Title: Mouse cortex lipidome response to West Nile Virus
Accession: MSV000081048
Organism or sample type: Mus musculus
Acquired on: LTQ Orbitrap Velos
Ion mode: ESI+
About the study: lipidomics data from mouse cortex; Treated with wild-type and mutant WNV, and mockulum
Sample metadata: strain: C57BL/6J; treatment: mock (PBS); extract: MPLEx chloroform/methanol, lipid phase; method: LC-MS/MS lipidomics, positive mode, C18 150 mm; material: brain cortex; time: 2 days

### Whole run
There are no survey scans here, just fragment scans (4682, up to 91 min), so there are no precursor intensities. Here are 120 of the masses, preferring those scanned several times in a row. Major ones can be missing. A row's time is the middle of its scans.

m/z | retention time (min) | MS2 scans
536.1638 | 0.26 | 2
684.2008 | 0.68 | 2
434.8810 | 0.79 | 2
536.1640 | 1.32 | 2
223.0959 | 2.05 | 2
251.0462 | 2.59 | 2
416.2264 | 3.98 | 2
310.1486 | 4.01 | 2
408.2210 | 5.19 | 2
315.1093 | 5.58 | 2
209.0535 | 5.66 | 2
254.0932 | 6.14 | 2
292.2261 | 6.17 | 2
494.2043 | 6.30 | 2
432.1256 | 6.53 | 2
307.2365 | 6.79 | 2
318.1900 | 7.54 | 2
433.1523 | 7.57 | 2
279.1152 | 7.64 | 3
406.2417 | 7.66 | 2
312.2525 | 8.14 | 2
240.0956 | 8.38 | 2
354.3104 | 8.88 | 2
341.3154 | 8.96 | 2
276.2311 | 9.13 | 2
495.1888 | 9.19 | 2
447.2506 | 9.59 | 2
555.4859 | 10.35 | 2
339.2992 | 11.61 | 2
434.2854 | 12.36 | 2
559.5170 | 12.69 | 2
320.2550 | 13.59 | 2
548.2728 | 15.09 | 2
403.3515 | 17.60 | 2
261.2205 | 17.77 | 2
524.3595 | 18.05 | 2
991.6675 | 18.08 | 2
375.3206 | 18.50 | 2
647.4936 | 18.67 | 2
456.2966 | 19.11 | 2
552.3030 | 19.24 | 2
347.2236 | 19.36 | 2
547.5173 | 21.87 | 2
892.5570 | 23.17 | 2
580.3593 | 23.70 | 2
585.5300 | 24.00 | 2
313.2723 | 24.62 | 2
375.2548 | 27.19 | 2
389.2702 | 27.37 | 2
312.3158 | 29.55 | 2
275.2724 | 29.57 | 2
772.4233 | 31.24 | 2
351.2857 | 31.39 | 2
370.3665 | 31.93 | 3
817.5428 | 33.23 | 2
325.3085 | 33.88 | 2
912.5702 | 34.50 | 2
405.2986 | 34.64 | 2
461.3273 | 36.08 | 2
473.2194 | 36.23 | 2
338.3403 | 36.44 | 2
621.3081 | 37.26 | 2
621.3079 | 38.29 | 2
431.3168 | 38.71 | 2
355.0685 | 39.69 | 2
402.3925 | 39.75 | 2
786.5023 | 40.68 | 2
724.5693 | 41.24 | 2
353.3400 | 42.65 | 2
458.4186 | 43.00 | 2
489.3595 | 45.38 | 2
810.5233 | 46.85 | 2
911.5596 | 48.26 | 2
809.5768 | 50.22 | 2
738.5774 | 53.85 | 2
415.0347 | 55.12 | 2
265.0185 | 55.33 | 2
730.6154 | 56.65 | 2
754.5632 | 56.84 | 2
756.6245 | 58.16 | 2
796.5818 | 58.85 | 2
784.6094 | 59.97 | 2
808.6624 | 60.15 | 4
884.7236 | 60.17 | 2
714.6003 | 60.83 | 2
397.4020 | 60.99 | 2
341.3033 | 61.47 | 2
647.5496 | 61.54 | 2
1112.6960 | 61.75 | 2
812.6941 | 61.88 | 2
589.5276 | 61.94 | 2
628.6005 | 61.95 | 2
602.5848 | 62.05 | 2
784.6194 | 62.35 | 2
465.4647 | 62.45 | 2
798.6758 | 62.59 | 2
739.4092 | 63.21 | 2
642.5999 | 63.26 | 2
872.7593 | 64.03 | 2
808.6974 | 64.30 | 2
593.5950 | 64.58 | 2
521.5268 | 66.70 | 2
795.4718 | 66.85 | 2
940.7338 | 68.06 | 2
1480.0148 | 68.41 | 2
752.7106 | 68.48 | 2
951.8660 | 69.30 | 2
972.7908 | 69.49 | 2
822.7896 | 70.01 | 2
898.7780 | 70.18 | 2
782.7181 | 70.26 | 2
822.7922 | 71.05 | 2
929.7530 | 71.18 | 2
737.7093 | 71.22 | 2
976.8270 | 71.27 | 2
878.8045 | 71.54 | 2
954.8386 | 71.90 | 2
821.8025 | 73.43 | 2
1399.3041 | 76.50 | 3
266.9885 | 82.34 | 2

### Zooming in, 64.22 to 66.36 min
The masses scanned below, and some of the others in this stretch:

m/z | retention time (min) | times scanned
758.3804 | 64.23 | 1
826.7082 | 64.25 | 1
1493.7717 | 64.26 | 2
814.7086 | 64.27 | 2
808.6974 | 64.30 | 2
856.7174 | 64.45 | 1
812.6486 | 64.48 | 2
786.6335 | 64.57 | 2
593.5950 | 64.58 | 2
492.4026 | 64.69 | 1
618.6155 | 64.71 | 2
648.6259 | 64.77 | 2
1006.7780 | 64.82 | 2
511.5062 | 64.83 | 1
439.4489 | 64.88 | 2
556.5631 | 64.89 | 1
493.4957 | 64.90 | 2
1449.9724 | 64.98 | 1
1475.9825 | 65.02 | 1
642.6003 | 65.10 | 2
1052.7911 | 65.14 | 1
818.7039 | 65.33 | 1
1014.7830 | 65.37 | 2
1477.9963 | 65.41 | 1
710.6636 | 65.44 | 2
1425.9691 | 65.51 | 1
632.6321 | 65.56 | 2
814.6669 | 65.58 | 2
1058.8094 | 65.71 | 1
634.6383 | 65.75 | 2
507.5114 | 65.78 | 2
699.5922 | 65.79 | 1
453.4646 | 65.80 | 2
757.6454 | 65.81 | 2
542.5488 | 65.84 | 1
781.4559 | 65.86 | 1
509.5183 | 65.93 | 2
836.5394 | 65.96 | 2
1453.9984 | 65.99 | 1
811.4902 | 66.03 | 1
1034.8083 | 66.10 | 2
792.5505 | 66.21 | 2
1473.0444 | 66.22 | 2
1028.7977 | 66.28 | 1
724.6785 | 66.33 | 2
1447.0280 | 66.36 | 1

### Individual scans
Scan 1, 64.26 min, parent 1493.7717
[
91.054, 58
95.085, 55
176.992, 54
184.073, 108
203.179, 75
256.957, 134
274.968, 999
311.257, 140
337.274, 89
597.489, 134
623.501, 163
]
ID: Fragments with one fitting formula: 95.085 C7H11+, 91.054 C7H7+. No confident formula. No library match.

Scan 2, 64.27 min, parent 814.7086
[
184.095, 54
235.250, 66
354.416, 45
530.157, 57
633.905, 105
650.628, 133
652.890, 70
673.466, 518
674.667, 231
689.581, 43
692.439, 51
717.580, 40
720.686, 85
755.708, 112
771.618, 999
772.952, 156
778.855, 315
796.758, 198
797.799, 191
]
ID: Tentative composition C48H96NO8+. A better scan would help confirm this.

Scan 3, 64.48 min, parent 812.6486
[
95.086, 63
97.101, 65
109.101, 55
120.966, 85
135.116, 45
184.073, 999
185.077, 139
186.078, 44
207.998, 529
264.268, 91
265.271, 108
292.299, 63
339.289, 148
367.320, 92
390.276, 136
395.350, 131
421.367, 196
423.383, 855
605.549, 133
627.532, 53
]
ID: The ion is C47H91NO7P+. Class: Glycerophospholipids.
Assigned peaks: 95.086 C7H11+; 97.101 C7H13+; 109.101 C8H13+; 135.116 C10H15+; 184.073 C5H15NO4P+; 264.268 C18H34N+; 292.299 C20H38N+; 339.289 C21H39O3+; 367.320 C23H43O3+; 390.276 C20H41NO4P+; 395.350 C25H47O3+; 421.367 C27H49O3+; 423.383 C27H51O3+; 605.549 C39H73O4+

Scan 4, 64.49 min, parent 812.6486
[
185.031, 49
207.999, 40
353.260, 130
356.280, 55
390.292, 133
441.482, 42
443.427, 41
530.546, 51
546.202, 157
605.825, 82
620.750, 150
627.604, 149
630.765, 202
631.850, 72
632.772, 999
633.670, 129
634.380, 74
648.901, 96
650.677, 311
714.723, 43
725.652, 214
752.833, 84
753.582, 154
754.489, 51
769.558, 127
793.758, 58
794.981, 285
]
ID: The ion is C47H91NO7P+. A better scan would help confirm this.

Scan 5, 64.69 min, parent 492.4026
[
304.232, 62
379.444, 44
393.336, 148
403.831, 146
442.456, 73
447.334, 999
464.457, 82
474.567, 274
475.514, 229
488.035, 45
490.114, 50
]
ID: Tentative composition C30H54NO4+.

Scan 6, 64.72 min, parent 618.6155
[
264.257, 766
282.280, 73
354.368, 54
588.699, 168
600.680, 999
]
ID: The ion is C41H80NO2+. A better scan would help confirm this. Some main peaks are unassigned, so the spectrum may be mixed.

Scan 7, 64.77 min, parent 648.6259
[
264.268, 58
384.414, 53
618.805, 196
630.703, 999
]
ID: Tentative composition C42H82NO3+. Some main peaks are unassigned, so the spectrum may be mixed.

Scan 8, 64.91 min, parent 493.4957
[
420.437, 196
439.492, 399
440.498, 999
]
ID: Tentative composition C33H65O2+. Another ion of the same compound would help confirm this.

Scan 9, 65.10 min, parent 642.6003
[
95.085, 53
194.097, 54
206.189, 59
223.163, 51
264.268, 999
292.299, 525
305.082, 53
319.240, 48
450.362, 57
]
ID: Tentative composition C39H80NO5+. Class: Sphingolipids.
Assigned peaks: 95.085 C7H11+; 206.189 C14H24N+; 264.268 C18H34N+; 292.299 C20H38N+

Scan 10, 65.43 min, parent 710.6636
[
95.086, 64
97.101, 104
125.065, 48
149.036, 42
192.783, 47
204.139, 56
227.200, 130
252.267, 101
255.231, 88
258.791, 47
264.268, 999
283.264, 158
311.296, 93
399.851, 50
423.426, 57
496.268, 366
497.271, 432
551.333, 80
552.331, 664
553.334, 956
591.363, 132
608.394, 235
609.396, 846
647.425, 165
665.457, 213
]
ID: Tentative composition C44H88NO5+. Some main peaks are unassigned, so the spectrum may be mixed.

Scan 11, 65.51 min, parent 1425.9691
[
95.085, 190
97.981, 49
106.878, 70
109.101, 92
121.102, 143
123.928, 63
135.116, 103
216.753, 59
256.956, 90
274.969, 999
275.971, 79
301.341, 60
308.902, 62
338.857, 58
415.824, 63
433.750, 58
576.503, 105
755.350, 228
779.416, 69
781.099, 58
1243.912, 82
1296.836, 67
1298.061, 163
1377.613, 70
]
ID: Fragments with one fitting formula: 135.116 C10H15+, 109.101 C8H13+, 95.085 C7H11+. No confident formula. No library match.

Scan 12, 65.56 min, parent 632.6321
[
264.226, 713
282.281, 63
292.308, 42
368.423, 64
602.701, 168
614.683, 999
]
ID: The ion is C42H82NO2+. A better scan would help confirm this. Some main peaks are unassigned, so the spectrum may be mixed.

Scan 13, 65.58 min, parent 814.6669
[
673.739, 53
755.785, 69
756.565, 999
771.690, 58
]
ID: Tentative composition C54H88NO4+. A better scan would help confirm this. Some main peaks are unassigned, so the spectrum may be mixed.

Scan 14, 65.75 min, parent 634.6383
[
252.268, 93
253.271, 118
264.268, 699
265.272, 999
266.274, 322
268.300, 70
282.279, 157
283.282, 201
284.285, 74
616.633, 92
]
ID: Tentative composition C42H82NO2+. The selected precursor is its M+2 isotope peak.

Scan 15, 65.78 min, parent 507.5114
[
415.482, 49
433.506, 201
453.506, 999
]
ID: Tentative composition C34H67O2+. A better scan would help confirm this.

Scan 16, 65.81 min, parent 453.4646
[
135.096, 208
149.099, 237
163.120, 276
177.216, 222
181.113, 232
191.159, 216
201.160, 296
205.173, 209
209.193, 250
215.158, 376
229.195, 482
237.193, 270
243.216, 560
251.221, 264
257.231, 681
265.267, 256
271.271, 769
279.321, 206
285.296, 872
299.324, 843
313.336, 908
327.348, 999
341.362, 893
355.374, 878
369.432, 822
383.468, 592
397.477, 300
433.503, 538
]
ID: Tentative composition C30H61O2+. Some main peaks are unassigned, so the spectrum may be mixed.

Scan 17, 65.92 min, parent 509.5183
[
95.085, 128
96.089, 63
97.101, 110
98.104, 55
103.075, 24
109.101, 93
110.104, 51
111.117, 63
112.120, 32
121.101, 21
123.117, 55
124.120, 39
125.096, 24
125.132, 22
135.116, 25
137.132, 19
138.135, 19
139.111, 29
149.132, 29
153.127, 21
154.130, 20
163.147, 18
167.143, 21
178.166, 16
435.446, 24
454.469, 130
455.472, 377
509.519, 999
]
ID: Fragments with one fitting formula: 167.143 C11H19O+, 153.127 C10H17O+, 149.132 C11H17+, 139.111 C9H15O+, 135.116 C10H15+, 125.132 C9H17+, 125.096 C8H13O+, 123.117 C9H15+, 121.101 C9H13+, 111.117 C8H15+, 109.101 C8H13+, 103.075 C5H11O2+, 97.101 C7H13+, 95.085 C7H11+. No confident formula. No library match.

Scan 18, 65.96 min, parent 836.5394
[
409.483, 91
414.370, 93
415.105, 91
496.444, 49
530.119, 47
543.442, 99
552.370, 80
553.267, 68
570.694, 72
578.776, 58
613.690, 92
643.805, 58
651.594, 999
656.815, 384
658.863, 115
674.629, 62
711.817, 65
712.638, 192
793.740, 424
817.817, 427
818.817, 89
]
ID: The ion is C46H79NO10P+. A better scan would help confirm this.

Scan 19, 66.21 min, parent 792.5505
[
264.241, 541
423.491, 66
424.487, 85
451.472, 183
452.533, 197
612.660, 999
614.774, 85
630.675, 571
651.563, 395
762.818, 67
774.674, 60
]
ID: The ion is C45H79NO8P+. A better scan would help confirm this. Some main peaks are unassigned, so the spectrum may be mixed.

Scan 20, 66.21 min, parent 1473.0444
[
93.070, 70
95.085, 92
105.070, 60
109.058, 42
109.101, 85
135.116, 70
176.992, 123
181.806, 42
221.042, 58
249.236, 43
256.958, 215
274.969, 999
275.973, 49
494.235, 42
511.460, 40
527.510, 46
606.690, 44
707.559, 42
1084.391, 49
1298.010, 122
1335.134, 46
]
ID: Tentative composition C81H152NO17P2+.
Assigned peaks: 93.070 C7H9+; 95.085 C7H11+; 105.070 C8H9+; 109.101 C8H13+; 135.116 C10H15+; 221.042 C4H14O8P+; 1298.010 C75H142O14P+

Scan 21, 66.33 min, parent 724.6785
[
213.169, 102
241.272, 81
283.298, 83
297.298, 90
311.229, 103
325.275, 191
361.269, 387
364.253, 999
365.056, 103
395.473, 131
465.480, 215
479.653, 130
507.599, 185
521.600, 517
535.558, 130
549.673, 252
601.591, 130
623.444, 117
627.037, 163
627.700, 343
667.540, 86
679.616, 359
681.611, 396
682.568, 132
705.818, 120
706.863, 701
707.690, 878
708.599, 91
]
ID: Tentative composition C45H90NO5+. A better scan would help confirm this. Some main peaks are unassigned, so the spectrum may be mixed.

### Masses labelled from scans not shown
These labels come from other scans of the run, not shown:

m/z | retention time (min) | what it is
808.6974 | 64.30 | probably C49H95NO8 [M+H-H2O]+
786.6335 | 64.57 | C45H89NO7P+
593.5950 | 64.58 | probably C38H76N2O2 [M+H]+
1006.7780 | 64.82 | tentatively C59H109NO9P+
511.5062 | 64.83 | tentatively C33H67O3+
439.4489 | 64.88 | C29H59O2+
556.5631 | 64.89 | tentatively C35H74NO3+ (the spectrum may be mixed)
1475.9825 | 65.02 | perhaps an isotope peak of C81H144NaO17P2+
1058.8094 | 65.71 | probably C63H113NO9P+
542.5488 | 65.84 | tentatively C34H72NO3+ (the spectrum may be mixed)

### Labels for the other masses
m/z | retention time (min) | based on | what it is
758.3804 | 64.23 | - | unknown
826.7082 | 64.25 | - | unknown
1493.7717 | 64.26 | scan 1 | unknown
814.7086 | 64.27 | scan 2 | tentatively C48H96NO8+
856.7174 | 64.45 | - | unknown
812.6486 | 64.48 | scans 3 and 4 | C47H91NO7P+
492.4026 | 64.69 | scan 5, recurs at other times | tentatively C30H54NO4+ (perhaps background, or a peak's tail)
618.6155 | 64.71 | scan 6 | probably C41H80NO2+ (the spectrum may be mixed)
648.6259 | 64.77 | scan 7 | tentatively C42H82NO3+ (the spectrum may be mixed)
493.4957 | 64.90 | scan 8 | tentatively C33H65O2+
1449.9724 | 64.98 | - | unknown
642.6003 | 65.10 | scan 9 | tentatively C39H80NO5+
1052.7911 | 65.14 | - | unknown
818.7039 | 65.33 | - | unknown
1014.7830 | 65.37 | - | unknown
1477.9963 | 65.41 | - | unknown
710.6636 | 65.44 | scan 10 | tentatively C44H88NO5+ (the spectrum may be mixed)
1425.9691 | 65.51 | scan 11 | unknown
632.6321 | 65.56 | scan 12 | probably C42H82NO2+ (the spectrum may be mixed)
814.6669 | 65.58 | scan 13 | tentatively C54H88NO4+ (the spectrum may be mixed)
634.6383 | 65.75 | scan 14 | perhaps an isotope peak of C42H82NO2+
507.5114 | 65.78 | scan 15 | tentatively C34H67O2+
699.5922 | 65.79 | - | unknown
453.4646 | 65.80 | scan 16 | tentatively C30H61O2+ (the spectrum may be mixed)
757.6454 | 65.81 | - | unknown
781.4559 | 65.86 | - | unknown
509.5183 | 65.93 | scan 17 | unknown
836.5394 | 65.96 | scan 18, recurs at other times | probably C46H79NO10P+ (perhaps background, or a peak's tail)
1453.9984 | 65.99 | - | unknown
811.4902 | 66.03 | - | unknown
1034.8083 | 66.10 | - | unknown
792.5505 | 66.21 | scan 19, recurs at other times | probably C45H79NO8P+ (the spectrum may be mixed) (perhaps background, or a peak's tail)
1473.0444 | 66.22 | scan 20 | tentatively C81H152NO17P2+
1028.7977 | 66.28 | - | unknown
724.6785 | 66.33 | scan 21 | tentatively C45H90NO5+ (the spectrum may be mixed)
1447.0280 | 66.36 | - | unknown